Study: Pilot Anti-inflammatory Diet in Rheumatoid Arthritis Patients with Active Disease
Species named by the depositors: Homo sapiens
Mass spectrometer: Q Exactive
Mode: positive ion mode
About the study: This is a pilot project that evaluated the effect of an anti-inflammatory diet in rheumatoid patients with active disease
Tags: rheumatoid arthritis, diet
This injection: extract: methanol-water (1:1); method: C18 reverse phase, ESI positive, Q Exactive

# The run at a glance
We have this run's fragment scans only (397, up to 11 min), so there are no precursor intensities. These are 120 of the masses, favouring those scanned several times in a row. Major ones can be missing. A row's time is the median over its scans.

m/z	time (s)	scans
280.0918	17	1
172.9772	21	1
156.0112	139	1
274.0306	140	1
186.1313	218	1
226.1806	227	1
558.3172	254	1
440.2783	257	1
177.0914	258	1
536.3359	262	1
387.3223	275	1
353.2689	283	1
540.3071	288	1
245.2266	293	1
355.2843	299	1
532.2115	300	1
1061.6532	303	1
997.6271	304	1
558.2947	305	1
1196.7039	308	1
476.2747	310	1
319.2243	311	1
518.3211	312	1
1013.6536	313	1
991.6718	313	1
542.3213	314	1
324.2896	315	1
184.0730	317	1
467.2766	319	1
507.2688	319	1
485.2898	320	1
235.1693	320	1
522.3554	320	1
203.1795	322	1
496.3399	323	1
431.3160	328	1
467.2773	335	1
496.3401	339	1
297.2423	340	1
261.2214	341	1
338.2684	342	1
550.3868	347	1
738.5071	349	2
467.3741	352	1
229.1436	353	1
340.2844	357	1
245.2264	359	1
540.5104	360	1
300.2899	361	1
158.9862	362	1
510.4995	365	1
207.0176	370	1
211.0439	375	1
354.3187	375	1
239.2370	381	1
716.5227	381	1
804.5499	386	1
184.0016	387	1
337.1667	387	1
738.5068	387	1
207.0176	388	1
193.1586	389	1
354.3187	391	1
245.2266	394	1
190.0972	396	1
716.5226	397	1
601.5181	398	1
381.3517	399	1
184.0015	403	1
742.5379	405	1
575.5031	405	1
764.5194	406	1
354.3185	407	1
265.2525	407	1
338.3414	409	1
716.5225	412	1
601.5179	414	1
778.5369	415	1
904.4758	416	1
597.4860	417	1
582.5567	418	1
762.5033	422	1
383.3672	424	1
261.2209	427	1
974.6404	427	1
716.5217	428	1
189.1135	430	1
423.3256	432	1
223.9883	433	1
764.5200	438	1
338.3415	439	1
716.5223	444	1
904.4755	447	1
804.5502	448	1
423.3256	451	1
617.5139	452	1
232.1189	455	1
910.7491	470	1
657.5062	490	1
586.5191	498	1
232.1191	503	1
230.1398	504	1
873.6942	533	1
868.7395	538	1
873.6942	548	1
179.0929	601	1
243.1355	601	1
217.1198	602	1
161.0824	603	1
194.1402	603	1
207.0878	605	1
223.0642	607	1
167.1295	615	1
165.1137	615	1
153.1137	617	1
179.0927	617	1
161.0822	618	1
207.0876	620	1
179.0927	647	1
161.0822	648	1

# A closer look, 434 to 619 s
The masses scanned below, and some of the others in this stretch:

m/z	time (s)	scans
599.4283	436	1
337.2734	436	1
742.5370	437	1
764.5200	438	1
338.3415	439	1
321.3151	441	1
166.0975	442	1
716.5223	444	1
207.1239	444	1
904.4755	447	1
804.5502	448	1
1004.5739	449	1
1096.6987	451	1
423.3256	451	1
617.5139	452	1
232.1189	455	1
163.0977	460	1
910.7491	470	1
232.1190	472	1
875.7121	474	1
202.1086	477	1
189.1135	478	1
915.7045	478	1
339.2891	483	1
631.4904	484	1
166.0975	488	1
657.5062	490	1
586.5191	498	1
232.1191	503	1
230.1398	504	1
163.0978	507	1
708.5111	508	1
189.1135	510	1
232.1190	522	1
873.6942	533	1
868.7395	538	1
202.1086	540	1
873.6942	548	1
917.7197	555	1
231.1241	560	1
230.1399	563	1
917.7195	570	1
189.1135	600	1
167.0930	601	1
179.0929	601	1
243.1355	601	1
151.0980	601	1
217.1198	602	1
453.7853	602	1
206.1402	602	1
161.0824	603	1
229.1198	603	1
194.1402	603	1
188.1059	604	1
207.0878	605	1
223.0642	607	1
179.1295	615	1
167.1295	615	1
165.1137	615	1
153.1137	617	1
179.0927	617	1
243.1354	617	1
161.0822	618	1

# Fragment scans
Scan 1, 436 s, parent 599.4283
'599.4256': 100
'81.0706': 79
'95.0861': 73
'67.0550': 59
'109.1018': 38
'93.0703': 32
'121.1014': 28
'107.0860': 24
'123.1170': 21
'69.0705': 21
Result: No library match. Ranked ion formulas (unconfirmed): C37H59O6+ 0.14. By mass alone: 123.1170 C9H15+, 121.1014 C9H13+, 109.1018 C8H13+, 107.0860 C8H11+, 95.0861 C7H11+, 93.0703 C7H9+, 81.0706 C6H9+, 69.0705 C5H9+, 67.0550 C5H7+.

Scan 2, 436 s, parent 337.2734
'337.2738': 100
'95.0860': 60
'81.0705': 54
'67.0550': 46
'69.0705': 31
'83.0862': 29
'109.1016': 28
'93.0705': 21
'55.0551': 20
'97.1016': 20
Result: Ion formula C21H37O3+; adduct and structure open.
Peak formulas, by exact mass: 337.2738 = C21H37O3+ precursor; 109.1016 = C8H13+; 97.1016 = C7H13+; 95.0860 = C7H11+; 93.0705 = C7H9+; 83.0862 = C6H11+; 81.0705 = C6H9+; 69.0705 = C5H9+; 67.0550 = C5H7+; 55.0551 = C4H7+

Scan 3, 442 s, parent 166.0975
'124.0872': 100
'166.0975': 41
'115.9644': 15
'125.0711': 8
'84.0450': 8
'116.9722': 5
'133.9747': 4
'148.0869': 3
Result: Ion formula C8H12N3O+; adduct and structure open. Likely class: Organonitrogen compounds.
Peak formulas, by exact mass: 166.0975 = C8H12N3O+ precursor; 125.0711 = C6H9N2O+ (C2H3N lost); 124.0872 = C6H10N3+ (C2H2O lost); 84.0450 = C4H6NO+ (C4H6N2 lost)

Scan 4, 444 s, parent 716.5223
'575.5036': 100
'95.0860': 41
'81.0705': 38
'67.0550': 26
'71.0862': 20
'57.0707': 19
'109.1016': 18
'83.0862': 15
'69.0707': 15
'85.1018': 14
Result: Lipid: PE 34:2 (C39H74NO8P, [M+H]+).
Peak formulas, by exact mass: 575.5036 = C37H67O4+ (C2H8NO4P lost); 109.1016 = C8H13+; 95.0860 = C7H11+; 85.1018 = C6H13+; 83.0862 = C6H11+; 81.0705 = C6H9+; 71.0862 = C5H11+; 69.0707 = C5H9+; 67.0550 = C5H7+; 57.0707 = C4H9+

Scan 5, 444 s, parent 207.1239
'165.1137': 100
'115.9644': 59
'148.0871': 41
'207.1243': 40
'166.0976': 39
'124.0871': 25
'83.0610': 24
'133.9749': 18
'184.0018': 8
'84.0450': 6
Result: Ion formula C10H15N4O+; adduct and structure open.
Peak formulas, by exact mass: 207.1243 = C10H15N4O+ precursor; 166.0976 = C8H12N3O+ (C2H3N lost); 165.1137 = C8H13N4+ (C2H2O lost); 148.0871 = C8H10N3+ (C2H5NO lost); 124.0871 = C6H10N3+ (C4H5NO lost); 84.0450 = C4H6NO+ (C6H9N3 lost); 83.0610 = C4H7N2+ (C6H8N2O lost)

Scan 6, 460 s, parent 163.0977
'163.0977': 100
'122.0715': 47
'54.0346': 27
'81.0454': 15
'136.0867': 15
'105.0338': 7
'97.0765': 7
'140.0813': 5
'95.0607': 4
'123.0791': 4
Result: Ion formula C8H11N4+; adduct and structure open.
Peak formulas, by exact mass: 163.0977 = C8H11N4+ precursor; 136.0867 = C7H10N3+ (HCN lost); 122.0715 = C6H8N3+ (C2H3N lost); 97.0765 = C5H9N2+ (C3H2N2 lost); 95.0607 = C5H7N2+ (C3H4N2 lost); 81.0454 = C4H5N2+ (C4H6N2 lost); 54.0346 = C3H4N+ (C5H7N3 lost)

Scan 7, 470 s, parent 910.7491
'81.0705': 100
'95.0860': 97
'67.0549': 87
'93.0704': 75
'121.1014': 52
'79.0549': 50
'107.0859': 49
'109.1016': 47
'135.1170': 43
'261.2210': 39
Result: C57H100NO7+; most likely C57H96O7 as [M+NH4]+. No structure assigned.
Peak formulas, by exact mass: 135.1170 = C10H15+; 121.1014 = C9H13+; 109.1016 = C8H13+; 107.0859 = C8H11+; 95.0860 = C7H11+; 93.0704 = C7H9+; 81.0705 = C6H9+; 79.0549 = C6H7+; 67.0549 = C5H7+

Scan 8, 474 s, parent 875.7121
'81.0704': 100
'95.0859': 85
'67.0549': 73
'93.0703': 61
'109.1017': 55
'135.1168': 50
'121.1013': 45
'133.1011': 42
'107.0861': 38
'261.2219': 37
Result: Comes out with scan 7, and together they fit one molecule, C57H96O7, as [M+NH4]+ there and [M+H-H2O]+ here. Without that clue: Tentative composition C55H96NaO6+.
Peak formulas, by exact mass: 261.2219 = C18H29O+; 135.1168 = C10H15+; 133.1011 = C10H13+; 121.1013 = C9H13+; 109.1017 = C8H13+; 107.0861 = C8H11+; 95.0859 = C7H11+; 93.0703 = C7H9+; 81.0704 = C6H9+; 67.0549 = C5H7+

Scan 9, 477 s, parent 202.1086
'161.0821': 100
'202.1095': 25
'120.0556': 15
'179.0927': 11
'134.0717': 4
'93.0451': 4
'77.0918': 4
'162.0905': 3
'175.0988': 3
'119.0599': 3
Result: Ion formula C10H12N5+; adduct and structure open.
Peak formulas, by exact mass: 202.1095 = C10H12N5+ precursor; 161.0821 = C8H9N4+ (C2H3N lost); 134.0717 = C7H8N3+ (C3H4N2 lost); 120.0556 = C6H6N3+ (C4H6N2 lost); 93.0451 = C5H5N2+ (C5H7N3 lost)

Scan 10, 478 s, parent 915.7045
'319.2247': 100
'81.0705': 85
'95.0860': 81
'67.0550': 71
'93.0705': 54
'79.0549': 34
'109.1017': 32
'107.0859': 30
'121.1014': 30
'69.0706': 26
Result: C57H96NaO7+; most likely C57H96O7 as [M+Na]+. No structure assigned.
Peak formulas, by exact mass: 319.2247 = C18H32NaO3+; 121.1014 = C9H13+; 109.1017 = C8H13+; 107.0859 = C8H11+; 95.0860 = C7H11+; 93.0705 = C7H9+; 81.0705 = C6H9+; 79.0549 = C6H7+; 69.0706 = C5H9+; 67.0550 = C5H7+

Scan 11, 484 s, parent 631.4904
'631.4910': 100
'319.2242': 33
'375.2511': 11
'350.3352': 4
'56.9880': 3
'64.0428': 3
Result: Ion formula C37H68NaO6+; adduct and structure open.

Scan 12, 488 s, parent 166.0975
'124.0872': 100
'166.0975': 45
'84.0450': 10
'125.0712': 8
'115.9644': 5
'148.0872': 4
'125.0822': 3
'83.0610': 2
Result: C8H12N3O+; most likely C8H11N3O as [M+H]+. No structure assigned. Likely class: Organonitrogen compounds.
Peak formulas, by exact mass: 166.0975 = C8H12N3O+ precursor; 125.0712 = C6H9N2O+ (C2H3N lost); 124.0872 = C6H10N3+ (C2H2O lost); 84.0450 = C4H6NO+ (C4H6N2 lost)
Possible structures for C8H11N3O [M+H]+ (probability): N-(4,6-dimethylpyrimidin-2-yl)acetamide, CC(=O)Nc1nc(C)cc(C)n1 (0.05); N-(2,5-dimethylpyrimidin-4-yl)acetamide, CC(=O)Nc1nc(C)ncc1C (in silico) (0.05); none of these (0.90)

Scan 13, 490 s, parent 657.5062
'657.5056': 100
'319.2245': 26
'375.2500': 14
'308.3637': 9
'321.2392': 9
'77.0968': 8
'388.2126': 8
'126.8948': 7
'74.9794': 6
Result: Tentative composition C39H70NaO6+.

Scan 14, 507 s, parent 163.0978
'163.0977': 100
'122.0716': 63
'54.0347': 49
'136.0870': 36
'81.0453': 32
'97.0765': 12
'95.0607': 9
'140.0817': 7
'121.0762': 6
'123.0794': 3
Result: Ion formula C8H11N4+; adduct and structure open.
Peak formulas, by exact mass: 163.0977 = C8H11N4+ precursor; 136.0870 = C7H10N3+ (HCN lost); 122.0716 = C6H8N3+ (C2H3N lost); 121.0762 = C7H9N2+ (CH2N2 lost); 97.0765 = C5H9N2+ (C3H2N2 lost); 95.0607 = C5H7N2+ (C3H4N2 lost); 81.0453 = C4H5N2+ (C4H6N2 lost); 54.0347 = C3H4N+ (C5H7N3 lost)

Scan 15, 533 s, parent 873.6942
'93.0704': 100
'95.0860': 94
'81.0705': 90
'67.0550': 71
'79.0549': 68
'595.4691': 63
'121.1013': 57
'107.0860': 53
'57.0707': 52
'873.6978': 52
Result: Tentative composition C55H94NaO6+.
Peak formulas, by exact mass: 873.6978 = C55H94NaO6+ precursor; 121.1013 = C9H13+; 107.0860 = C8H11+; 95.0860 = C7H11+; 93.0704 = C7H9+; 81.0705 = C6H9+; 79.0549 = C6H7+; 67.0550 = C5H7+; 57.0707 = C4H9+

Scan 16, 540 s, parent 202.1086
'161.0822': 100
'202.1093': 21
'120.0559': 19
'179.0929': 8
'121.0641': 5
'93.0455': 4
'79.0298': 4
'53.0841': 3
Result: Ion formula C10H12N5+; adduct and structure open.
Peak formulas, by exact mass: 202.1093 = C10H12N5+ precursor; 161.0822 = C8H9N4+ (C2H3N lost); 120.0559 = C6H6N3+ (C4H6N2 lost)

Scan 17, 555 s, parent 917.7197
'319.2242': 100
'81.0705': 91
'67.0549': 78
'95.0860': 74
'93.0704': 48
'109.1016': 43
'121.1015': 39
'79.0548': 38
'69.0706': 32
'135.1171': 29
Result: Ion formula C57H98NaO7+; adduct and structure open.
Peak formulas, by exact mass: 135.1171 = C10H15+; 121.1015 = C9H13+; 109.1016 = C8H13+; 95.0860 = C7H11+; 93.0704 = C7H9+; 81.0705 = C6H9+; 79.0548 = C6H7+; 69.0706 = C5H9+; 67.0549 = C5H7+

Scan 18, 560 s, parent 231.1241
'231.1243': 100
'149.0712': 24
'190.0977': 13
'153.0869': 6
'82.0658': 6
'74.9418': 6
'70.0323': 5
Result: Tentative composition C12H15N4O+.
Peak formulas, by exact mass: 231.1243 = C12H15N4O+ precursor; 190.0977 = C10H12N3O+ (C2H3N lost); 149.0712 = C8H9N2O+ (C4H6N2 lost); 82.0658 = C5H8N+ (C7H7N3O lost)

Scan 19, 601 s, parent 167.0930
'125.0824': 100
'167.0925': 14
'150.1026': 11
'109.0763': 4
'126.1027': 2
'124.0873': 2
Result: C7H11N4O+; most likely C7H10N4O as [M+H]+. No structure assigned.
Peak formulas, by exact mass: 167.0925 = C7H11N4O+ precursor; 125.0824 = C5H9N4+ (C2H2O lost); 109.0763 = C6H9N2+ (CH2N2O lost)
Possible structures for C7H10N4O [M+H]+ (probability): CC(=O)Nc1nc(C)nc(C)n1 (in silico) (0.06); CC(=O)Nc1nnc(C)c(C)n1 (in silico) (0.05); N-[6-(methylamino)pyrimidin-4-yl]acetamide, CNc1cc(NC(C)=O)ncn1 (0.04); none of these (0.85)

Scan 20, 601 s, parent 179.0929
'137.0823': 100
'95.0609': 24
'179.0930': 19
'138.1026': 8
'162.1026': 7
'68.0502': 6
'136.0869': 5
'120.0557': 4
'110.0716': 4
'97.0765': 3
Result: Ion formula C8H11N4O+; adduct and structure open.
Peak formulas, by exact mass: 179.0930 = C8H11N4O+ precursor; 137.0823 = C6H9N4+ (C2H2O lost); 136.0869 = C7H10N3+ (HNCO lost); 120.0557 = C6H6N3+ (C2H5NO lost); 110.0716 = C5H8N3+ (C3H3NO lost); 95.0609 = C5H7N2+ (C3H4N2O lost); 68.0502 = C4H6N+ (C4H5N3O lost)

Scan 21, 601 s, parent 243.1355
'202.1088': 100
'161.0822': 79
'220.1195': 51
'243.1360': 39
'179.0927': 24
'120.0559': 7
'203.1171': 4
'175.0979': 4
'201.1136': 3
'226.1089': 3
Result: Ion formula C12H15N6+; adduct and structure open. This ion alone may not settle the call.
Peak formulas, by exact mass: 243.1360 = C12H15N6+ precursor; 202.1088 = C10H12N5+ (C2H3N lost); 161.0822 = C8H9N4+ (C4H6N2 lost); 120.0559 = C6H6N3+ (C6H9N3 lost)

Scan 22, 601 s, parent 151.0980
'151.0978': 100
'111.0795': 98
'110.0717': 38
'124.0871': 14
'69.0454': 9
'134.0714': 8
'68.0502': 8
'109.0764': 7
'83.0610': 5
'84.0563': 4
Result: Ion formula C7H11N4+; adduct and structure open.
Peak formulas, by exact mass: 151.0978 = C7H11N4+ precursor; 134.0714 = C7H8N3+ (NH3 lost); 124.0871 = C6H10N3+ (HCN lost); 110.0717 = C5H8N3+ (C2H3N lost); 109.0764 = C6H9N2+ (CH2N2 lost); 83.0610 = C4H7N2+ (C3H4N2 lost); 69.0454 = C3H5N2+ (C4H6N2 lost); 68.0502 = C4H6N+ (C3H5N3 lost)

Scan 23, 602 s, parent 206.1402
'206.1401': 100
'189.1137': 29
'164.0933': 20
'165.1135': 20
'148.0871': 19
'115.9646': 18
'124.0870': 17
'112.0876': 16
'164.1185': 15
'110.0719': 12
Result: Ion formula C10H16N5+; adduct and structure open.
Peak formulas, by exact mass: 206.1401 = C10H16N5+ precursor; 189.1137 = C10H13N4+ (NH3 lost); 165.1135 = C8H13N4+ (C2H3N lost); 164.1185 = C9H14N3+ (CH2N2 lost); 164.0933 = C7H10N5+ (C3H6 lost); 148.0871 = C8H10N3+ (C2H6N2 lost); 124.0870 = C6H10N3+ (C4H6N2 lost); 112.0876 = C5H10N3+ (C5H6N2 lost); 110.0719 = C5H8N3+ (C5H8N2 lost)

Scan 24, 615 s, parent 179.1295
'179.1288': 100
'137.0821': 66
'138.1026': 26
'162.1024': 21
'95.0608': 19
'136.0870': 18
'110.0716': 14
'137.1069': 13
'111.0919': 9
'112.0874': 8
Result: Ion formula C9H15N4+; adduct and structure open.
Peak formulas, by exact mass: 179.1288 = C9H15N4+ precursor; 162.1024 = C9H12N3+ (NH3 lost); 138.1026 = C7H12N3+ (C2H3N lost); 137.1069 = C8H13N2+ (CH2N2 lost); 137.0821 = C6H9N4+ (C3H6 lost); 136.0870 = C7H10N3+ (C2H5N lost); 112.0874 = C5H10N3+ (C4H5N lost); 111.0919 = C6H11N2+ (C3H4N2 lost); 110.0716 = C5H8N3+ (C4H7N lost); 95.0608 = C5H7N2+ (C4H8N2 lost)

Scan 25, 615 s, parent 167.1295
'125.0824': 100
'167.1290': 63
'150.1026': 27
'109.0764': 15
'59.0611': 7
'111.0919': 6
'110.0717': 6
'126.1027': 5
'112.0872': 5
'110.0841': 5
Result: Ion formula C8H15N4+; adduct and structure open.
Peak formulas, by exact mass: 167.1290 = C8H15N4+ precursor; 150.1026 = C8H12N3+ (NH3 lost); 126.1027 = C6H12N3+ (C2H3N lost); 125.0824 = C5H9N4+ (C3H6 lost); 112.0872 = C5H10N3+ (C3H5N lost); 111.0919 = C6H11N2+ (C2H4N2 lost); 110.0717 = C5H8N3+ (C3H7N lost); 109.0764 = C6H9N2+ (C2H6N2 lost); 59.0611 = C2H7N2+ (C6H8N2 lost)

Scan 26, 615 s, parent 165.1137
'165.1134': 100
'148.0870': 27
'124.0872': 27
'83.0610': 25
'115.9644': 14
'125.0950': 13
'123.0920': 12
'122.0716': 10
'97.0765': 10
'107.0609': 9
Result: Ion formula C8H13N4+; adduct and structure open.
Peak formulas, by exact mass: 165.1134 = C8H13N4+ precursor; 148.0870 = C8H10N3+ (NH3 lost); 124.0872 = C6H10N3+ (C2H3N lost); 123.0920 = C7H11N2+ (CH2N2 lost); 122.0716 = C6H8N3+ (C2H5N lost); 107.0609 = C6H7N2+ (C2H6N2 lost); 97.0765 = C5H9N2+ (C3H4N2 lost); 83.0610 = C4H7N2+ (C4H6N2 lost)

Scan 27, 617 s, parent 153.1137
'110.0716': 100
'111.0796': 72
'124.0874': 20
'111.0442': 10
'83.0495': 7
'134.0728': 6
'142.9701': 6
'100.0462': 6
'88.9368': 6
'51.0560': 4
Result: Ion formula C7H13N4+; adduct and structure open.
Peak formulas, by exact mass: 124.0874 = C6H10N3+ (CH3N lost); 110.0716 = C5H8N3+ (C2H5N lost)

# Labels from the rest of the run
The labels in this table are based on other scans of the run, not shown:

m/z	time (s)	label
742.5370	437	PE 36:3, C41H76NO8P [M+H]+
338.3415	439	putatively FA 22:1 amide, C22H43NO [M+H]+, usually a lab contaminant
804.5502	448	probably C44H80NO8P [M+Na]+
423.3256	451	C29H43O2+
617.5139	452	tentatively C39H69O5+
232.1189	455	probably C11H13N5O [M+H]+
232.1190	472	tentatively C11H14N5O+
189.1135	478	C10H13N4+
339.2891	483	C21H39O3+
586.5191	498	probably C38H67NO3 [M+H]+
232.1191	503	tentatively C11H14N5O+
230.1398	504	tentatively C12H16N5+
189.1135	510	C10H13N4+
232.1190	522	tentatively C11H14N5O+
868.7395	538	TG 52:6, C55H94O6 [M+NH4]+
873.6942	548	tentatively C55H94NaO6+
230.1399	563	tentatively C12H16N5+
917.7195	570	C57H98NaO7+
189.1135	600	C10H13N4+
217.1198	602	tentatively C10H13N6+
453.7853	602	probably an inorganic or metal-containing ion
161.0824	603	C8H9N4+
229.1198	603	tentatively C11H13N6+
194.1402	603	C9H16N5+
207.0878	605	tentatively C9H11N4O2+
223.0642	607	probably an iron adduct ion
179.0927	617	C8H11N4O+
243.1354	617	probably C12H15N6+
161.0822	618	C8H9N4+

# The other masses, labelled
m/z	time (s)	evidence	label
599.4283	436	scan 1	unlabelled
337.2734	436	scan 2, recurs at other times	C21H37O3+ (perhaps background, or a peak's tail)
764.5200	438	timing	probably [M+Na]+ of the molecule that gives 742.5370 (PE 36:3)
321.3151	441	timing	probably [M+H-NH3]+ of the molecule that gives 338.3415 (putatively FA 22:1 amide), usually a lab contaminant
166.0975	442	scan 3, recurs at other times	C8H12N3O+ (perhaps background, or a peak's tail)
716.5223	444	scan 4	PE 34:2, C39H74NO8P [M+H]+
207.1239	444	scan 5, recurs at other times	C10H15N4O+ (perhaps background, or a peak's tail)
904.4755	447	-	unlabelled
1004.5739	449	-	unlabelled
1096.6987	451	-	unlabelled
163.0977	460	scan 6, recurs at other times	C8H11N4+ (perhaps background, or a peak's tail)
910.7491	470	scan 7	probably C57H96O7 [M+NH4]+
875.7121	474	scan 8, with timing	tentatively C55H96NaO6+, though it may just be [M+H-H2O]+ of the molecule that gives 910.7491 (C57H96O7)
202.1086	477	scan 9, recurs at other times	C10H12N5+ (perhaps background, or a peak's tail)
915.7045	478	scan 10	probably C57H96O7 [M+Na]+
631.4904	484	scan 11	probably C37H68NaO6+
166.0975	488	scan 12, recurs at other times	probably C8H11N3O [M+H]+ (perhaps background, or a peak's tail)
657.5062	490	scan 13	tentatively C39H70NaO6+
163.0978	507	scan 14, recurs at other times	C8H11N4+ (perhaps background, or a peak's tail)
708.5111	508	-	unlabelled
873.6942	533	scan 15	tentatively C55H94NaO6+
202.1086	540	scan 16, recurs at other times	C10H12N5+ (perhaps background, or a peak's tail)
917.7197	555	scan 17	C57H98NaO7+
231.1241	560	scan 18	tentatively C12H15N4O+
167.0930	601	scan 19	probably C7H10N4O [M+H]+
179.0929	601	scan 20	C8H11N4O+
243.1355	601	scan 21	probably C12H15N6+
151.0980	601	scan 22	C7H11N4+
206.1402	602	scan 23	C10H16N5+
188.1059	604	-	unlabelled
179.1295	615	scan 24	C9H15N4+
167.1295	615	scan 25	C8H15N4+
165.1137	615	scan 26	C8H13N4+
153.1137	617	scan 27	C7H13N4+

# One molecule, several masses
- At 437 s, 2 masses probably come from one molecule, PE 36:3 (C41H76NO8P): 742.5370 [M+H]+ and 764.5200 [M+Na]+.
- At 439 s, 2 masses probably come from one molecule, putatively FA 22:1 amide (C22H43NO), usually a lab contaminant: 338.3415 [M+H]+ and 321.3151 [M+H-NH3]+.